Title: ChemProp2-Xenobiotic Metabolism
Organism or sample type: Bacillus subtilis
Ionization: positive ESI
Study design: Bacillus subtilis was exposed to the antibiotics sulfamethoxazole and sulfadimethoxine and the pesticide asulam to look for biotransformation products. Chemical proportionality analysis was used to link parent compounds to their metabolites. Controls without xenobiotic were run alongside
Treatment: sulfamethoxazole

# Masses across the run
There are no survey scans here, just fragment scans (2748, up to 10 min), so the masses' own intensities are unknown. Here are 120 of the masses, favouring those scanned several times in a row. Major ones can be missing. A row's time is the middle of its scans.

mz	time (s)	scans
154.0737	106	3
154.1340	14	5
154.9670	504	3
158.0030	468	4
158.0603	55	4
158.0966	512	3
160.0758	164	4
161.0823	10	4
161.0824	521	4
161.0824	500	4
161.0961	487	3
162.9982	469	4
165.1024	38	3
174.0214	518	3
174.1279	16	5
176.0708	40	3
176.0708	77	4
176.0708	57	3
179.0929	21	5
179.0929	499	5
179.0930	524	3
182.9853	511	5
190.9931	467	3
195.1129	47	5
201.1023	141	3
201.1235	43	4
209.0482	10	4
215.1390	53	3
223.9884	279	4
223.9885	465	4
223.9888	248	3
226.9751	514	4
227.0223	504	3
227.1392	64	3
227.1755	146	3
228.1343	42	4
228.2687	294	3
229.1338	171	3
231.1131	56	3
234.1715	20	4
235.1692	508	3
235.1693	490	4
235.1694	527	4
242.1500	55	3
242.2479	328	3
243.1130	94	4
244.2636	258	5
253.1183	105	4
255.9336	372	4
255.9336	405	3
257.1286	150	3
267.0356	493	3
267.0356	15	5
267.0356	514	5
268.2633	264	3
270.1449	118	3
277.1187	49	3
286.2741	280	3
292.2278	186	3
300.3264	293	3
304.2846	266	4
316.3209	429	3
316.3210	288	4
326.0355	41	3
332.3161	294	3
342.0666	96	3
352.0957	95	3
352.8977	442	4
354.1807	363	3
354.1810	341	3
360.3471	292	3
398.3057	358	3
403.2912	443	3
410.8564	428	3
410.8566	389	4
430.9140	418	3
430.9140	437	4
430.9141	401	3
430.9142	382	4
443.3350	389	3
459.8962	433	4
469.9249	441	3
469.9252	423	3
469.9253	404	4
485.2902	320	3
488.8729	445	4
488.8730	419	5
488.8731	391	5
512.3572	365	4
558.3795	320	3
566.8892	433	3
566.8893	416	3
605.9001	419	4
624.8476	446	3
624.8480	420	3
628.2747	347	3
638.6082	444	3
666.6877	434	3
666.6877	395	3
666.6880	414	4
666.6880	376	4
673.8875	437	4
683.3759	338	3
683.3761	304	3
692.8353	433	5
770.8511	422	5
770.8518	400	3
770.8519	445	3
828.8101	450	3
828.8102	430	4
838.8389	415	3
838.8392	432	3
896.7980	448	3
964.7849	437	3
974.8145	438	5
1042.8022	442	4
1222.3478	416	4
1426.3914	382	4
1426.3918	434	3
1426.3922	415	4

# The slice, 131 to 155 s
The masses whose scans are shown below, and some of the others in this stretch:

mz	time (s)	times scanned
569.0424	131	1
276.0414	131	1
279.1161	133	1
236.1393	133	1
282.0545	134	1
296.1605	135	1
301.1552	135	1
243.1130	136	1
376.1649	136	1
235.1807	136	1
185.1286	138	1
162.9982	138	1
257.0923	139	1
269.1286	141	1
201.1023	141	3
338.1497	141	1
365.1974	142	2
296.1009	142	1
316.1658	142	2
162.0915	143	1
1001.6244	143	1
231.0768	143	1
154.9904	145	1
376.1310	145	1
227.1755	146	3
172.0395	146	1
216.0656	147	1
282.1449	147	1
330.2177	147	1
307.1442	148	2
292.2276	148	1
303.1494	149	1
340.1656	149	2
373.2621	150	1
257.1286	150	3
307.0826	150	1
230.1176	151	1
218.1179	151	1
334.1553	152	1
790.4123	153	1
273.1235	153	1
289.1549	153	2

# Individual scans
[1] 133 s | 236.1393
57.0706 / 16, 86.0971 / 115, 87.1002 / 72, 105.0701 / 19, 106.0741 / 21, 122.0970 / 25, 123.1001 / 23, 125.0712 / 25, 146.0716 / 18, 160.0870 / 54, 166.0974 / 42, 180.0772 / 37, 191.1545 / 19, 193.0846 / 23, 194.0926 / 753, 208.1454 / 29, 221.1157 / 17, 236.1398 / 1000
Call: The ion is C12H18N3O2+.
Assigned peaks: 236.1398 C12H18N3O2+ (precursor); 194.0926 C9H12N3O2+ loss of C3H6; 180.0772 C8H10N3O2+ loss of C4H8; 166.0974 C8H12N3O+ loss of C4H6O; 160.0870 C9H10N3+ loss of C3H8O2; 86.0971 C5H12N+

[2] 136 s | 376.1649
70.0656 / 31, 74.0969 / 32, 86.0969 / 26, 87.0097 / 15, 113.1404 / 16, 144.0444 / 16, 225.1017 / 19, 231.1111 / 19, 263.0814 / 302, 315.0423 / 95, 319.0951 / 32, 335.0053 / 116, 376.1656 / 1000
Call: By mass alone: 144.0444 C9H6NO+, 86.0969 C5H12N+, 74.0969 C4H12N+, 70.0656 C4H8N+.

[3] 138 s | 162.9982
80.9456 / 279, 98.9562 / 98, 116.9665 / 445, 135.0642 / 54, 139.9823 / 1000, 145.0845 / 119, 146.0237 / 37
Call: Reads as inorganic or metal-containing ion.

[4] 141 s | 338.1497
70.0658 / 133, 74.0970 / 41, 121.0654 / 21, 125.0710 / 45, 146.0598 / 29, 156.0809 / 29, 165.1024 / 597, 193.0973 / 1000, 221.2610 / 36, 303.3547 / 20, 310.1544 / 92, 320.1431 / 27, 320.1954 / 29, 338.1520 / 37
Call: C19H20N3O3+; most likely C19H19N3O3 as [M+H]+. No structure assigned.
Assigned peaks: 338.1520 C19H20N3O3+ (precursor); 193.0973 C10H13N2O2+; 165.1024 C9H13N2O+; 125.0710 C6H9N2O+; 74.0970 C4H12N+; 70.0658 C4H8N+

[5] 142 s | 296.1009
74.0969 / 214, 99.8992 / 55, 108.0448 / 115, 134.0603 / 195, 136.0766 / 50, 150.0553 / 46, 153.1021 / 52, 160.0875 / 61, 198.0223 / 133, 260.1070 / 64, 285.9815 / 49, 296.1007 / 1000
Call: The ion is C14H15N3NaO3+. This ion alone may not settle the call.
Assigned peaks: 296.1007 C14H15N3NaO3+ (precursor); 160.0875 C9H10N3+; 153.1021 C8H13N2O+; 150.0553 C8H8NO2+; 136.0766 C8H10NO+; 134.0603 C8H8NO+; 108.0448 C6H6NO+

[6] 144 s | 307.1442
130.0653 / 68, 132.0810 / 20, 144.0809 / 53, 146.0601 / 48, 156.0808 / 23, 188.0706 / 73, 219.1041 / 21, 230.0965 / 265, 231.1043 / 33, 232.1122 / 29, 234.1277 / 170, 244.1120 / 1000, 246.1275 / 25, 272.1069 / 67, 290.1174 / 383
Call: Likely O=C(O)C1Cc2c([nH]c3ccccc23)C(Cc2ccccc2)N1 (C19H18N2O2, [M+H]+).
Structure candidates for C19H18N2O2 [M+H]+, most likely first: O=C(O)C1Cc2c([nH]c3ccccc23)C(Cc2ccccc2)N1 (70%); not listed (30%)
Assigned peaks: 290.1174 C19H16NO2+ loss of NH3; 272.1069 C19H14NO+ loss of H2O + NH3; 244.1120 C18H14N+ loss of CH5NO2; 234.1277 C17H16N+ loss of C2H3NO2; 230.0965 C17H12N+ loss of C2H7NO2; 188.0706 C11H10NO2+; 146.0601 C9H8NO+; 144.0809 C10H10N+; 130.0653 C9H8N+ indolylmethyl (quinolinium)

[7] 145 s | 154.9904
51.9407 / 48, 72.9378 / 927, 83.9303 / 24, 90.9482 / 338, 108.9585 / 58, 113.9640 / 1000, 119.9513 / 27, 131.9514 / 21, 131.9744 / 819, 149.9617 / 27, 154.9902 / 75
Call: Reads as inorganic or metal-containing ion.

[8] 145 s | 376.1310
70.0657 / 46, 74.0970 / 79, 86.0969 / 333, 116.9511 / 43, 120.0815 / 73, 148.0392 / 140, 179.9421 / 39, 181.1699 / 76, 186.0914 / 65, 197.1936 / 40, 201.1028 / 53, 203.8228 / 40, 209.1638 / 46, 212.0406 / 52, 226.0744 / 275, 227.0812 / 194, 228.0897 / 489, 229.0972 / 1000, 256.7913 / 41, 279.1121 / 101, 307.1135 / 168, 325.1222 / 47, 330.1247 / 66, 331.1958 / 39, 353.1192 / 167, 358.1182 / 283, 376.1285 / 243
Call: By mass alone: 148.0392 C8H6NO2+, 86.0969 C5H12N+, 74.0970 C4H12N+. Possible markers: 86.0969 (leucine or isoleucine immonium).

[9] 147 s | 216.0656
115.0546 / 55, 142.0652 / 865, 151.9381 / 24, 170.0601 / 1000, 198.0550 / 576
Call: C12H10NO3+; most likely C12H9NO3 as [M+H]+. No structure assigned.
Assigned peaks: 198.0550 C12H8NO2+ loss of H2O; 170.0601 C11H8NO+ loss of CH2O2; 142.0652 C10H8N+ loss of C2H2O3; 115.0546 C9H7+

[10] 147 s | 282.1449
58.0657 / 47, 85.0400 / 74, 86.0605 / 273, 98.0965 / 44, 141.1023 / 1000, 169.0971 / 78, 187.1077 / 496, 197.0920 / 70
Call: C13H20N3O4+; most likely C13H19N3O4 as [M+H]+. No structure assigned.
Structure candidates for C13H19N3O4 [M+H]+, most likely first: CC(C)CC1NC(=O)N(CC(=O)N2CCCC2=O)C1=O (in silico) (16%); not listed (84%)
Assigned peaks: 197.0920 C9H13N2O3+ loss of C4H7NO; 187.1077 C8H15N2O3+ loss of C5H5NO; 169.0971 C8H13N2O2+; 141.1023 C7H13N2O+; 98.0965 C6H12N+; 86.0605 C4H8NO+; 85.0400 C3H5N2O+; 58.0657 C3H8N+

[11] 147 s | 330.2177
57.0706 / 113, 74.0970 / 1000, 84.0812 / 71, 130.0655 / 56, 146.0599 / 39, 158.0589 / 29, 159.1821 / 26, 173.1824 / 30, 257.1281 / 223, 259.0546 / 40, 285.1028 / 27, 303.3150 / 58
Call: By mass alone: 130.0655 C9H8N+, 84.0812 C5H10N+, 74.0970 C4H12N+. Candidate ion formulas, none certain: C19H28N3O2+, score 0.44.

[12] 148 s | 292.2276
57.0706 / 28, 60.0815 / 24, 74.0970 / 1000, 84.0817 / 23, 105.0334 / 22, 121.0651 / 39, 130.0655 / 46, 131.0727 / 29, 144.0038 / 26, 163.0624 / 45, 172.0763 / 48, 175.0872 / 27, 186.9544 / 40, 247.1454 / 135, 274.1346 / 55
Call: Ion formula probably C18H30NO2+. The call may need more than this one scan.
Assigned peaks: 130.0655 C9H8N+; 74.0970 C4H12N+

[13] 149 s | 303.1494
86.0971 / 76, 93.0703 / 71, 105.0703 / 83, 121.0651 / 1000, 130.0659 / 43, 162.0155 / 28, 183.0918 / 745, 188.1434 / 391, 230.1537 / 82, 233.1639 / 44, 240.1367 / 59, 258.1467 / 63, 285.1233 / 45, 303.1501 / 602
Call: By mass alone: 121.0651 C8H9O+, 105.0703 C8H9+, 93.0703 C7H9+.

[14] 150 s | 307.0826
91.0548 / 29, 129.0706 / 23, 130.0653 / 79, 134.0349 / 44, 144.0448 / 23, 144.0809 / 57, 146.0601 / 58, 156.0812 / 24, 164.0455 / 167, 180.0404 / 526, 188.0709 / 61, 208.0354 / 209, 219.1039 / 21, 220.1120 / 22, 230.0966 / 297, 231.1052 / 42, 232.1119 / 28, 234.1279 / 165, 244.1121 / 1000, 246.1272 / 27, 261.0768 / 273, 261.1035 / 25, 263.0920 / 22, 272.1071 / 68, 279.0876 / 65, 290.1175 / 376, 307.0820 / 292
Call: Losses from the precursor: CH2O2 to 261.0768. By mass alone: 146.0601 C9H8NO+, 144.0809 C10H10N+, 130.0653 C9H8N+.

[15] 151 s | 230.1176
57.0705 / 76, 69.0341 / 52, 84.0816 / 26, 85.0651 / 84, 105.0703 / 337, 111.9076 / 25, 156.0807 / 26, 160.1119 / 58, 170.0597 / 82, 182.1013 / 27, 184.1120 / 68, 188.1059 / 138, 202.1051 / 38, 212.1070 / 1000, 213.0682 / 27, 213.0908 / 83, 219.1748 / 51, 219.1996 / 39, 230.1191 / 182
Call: C14H16NO2+; most likely C14H15NO2 as [M+H]+. No structure assigned.
Structure candidates for C14H15NO2 [M+H]+, most likely first: 1-(1H-indol-3-yl)-4-methylpentane-1,2-dione, CC(C)CC(=O)C(=O)c1c[nH]c2ccccc12 (6%); C#Cc1ccccc1NC(=O)CCCC(C)=O (in silico) (4%); not listed (90%)
Assigned peaks: 230.1191 C14H16NO2+ (precursor); 213.0908 C14H13O2+ loss of NH3; 212.1070 C14H14NO+ loss of H2O; 184.1120 C13H14N+ loss of CH2O2; 170.0597 C11H8NO+ loss of C3H8O; 160.1119 C11H14N+ loss of C3H2O2; 105.0703 C8H9+; 85.0651 C5H9O+; 69.0341 C4H5O+; 57.0705 C4H9+

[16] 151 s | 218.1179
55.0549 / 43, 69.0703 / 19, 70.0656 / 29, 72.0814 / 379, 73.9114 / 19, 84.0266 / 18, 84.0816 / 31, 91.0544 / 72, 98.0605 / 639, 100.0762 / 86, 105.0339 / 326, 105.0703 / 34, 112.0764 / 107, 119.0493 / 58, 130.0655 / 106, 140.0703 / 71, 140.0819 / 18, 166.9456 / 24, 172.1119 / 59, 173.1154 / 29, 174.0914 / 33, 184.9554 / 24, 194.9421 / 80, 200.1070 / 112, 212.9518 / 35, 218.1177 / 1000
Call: Tentatively [(2R,3S)-3-phenyloxiran-2-yl]-pyrrolidin-1-ylmethanone, O=C(C1OC1c1ccccc1)N1CCCC1 (C13H15NO2, [M+H]+).
Structure candidates for C13H15NO2 [M+H]+, most likely first: [(2R,3S)-3-phenyloxiran-2-yl]-pyrrolidin-1-ylmethanone, O=C(C1OC1c1ccccc1)N1CCCC1 (67%); not listed (33%)
Assigned peaks: 218.1177 C13H16NO2+ (precursor); 200.1070 C13H14NO+ loss of H2O; 174.0914 C11H12NO+ loss of C2H4O; 172.1119 C12H14N+ loss of CH2O2; 140.0703 C7H10NO2+ loss of C6H6; 130.0655 C9H8N+ loss of C4H8O2; 119.0493 C8H7O+ loss of C5H9NO; 112.0764 C6H10NO+; 105.0703 C8H9+; 105.0339 C7H5O+; 100.0762 C5H10NO+; 98.0605 C5H8NO+; 91.0544 C7H7+; 84.0816 C5H10N+; 72.0814 C4H10N+; 70.0656 C4H8N+; 55.0549 C4H7+

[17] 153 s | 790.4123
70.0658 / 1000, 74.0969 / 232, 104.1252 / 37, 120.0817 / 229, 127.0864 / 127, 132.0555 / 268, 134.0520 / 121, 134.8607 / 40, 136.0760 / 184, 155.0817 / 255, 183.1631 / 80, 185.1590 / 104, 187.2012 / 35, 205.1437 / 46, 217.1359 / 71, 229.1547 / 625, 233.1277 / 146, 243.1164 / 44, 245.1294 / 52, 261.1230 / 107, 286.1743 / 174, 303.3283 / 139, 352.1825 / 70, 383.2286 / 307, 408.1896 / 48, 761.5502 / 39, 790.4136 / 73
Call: [M+H]+ of C41H55N7O9; a weak lead is CCC(C)C(NC(=O)C1CCCN1C(=O)CNC(=O)C1CCCN1C(=O)C(Cc1ccccc1)NC(=O)C1CCCN1C(=O)C(N)Cc1ccc(O)cc1)C(=O)O or something close to it.
Assigned peaks: 790.4136 C41H56N7O9+ (precursor); 286.1743 C11H22N6O3+•; 261.1230 C14H17N2O3+; 245.1294 C14H17N2O2+; 243.1164 C19H15+; 233.1277 C11H15N5O+•; 229.1547 C11H21N2O3+; 205.1437 C10H21O4+; 155.0817 C7H11N2O2+; 136.0760 C8H10NO+; 132.0555 C7H6N3+; 127.0864 C6H11N2O+; 120.0817 C8H10N+; 74.0969 C4H12N+; 70.0658 C4H8N+

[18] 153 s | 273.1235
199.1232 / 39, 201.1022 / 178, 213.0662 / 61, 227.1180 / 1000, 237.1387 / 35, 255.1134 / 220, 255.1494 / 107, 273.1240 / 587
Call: C15H17N2O3+; most likely C15H16N2O3 as [M+H]+. No structure assigned.
Assigned peaks: 273.1240 C15H17N2O3+ (precursor); 255.1134 C15H15N2O2+ loss of H2O; 227.1180 C14H15N2O+ loss of CH2O2; 213.0662 C12H9N2O2+ loss of C3H8O; 201.1022 C12H13N2O+ loss of C3H4O2

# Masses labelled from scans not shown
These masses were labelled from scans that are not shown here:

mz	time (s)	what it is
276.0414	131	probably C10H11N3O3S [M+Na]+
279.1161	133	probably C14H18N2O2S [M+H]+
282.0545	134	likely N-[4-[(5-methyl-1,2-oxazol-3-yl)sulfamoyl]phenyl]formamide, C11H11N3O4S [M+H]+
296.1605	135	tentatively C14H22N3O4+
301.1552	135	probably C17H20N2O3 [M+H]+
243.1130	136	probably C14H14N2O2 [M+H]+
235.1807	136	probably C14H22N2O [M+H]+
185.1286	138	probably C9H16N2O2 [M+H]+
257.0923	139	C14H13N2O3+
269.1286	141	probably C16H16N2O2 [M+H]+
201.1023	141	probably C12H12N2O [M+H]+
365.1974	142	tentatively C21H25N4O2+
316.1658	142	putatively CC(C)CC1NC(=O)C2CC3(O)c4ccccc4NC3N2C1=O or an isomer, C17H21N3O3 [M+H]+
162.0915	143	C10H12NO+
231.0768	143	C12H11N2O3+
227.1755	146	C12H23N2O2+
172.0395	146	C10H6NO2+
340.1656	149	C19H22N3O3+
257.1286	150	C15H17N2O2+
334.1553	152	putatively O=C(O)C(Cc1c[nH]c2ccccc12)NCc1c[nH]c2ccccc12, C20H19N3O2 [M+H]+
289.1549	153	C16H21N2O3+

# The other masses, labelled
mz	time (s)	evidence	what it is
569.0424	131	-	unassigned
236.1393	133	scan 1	C12H18N3O2+
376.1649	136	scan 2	unassigned
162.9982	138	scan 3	probably an inorganic or metal-containing ion
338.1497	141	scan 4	probably C19H19N3O3 [M+H]+
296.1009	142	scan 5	probably C14H15N3NaO3+
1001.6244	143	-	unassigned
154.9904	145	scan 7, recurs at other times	probably an inorganic or metal-containing ion (perhaps background, or a peak's tail)
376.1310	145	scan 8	unassigned
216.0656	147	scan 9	probably C12H9NO3 [M+H]+
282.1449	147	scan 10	probably C13H19N3O4 [M+H]+
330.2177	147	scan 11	unassigned
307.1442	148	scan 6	likely O=C(O)C1Cc2c([nH]c3ccccc23)C(Cc2ccccc2)N1, C19H18N2O2 [M+H]+
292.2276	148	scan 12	tentatively C18H30NO2+
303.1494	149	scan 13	unassigned
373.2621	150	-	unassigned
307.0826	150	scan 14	unassigned
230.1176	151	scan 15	probably C14H15NO2 [M+H]+
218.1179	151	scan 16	tentatively [(2R,3S)-3-phenyloxiran-2-yl]-pyrrolidin-1-ylmethanone, C13H15NO2 [M+H]+
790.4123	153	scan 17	tentatively CCC(C)C(NC(=O)C1CCCN1C(=O)CNC(=O)C1CCCN1C(=O)C(Cc1ccccc1)NC(=O)C1CCCN1C(=O)C(N)Cc1ccc(O)cc1)C(=O)O or an isomer, C41H55N7O9 [M+H]+
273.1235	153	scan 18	probably C15H16N2O3 [M+H]+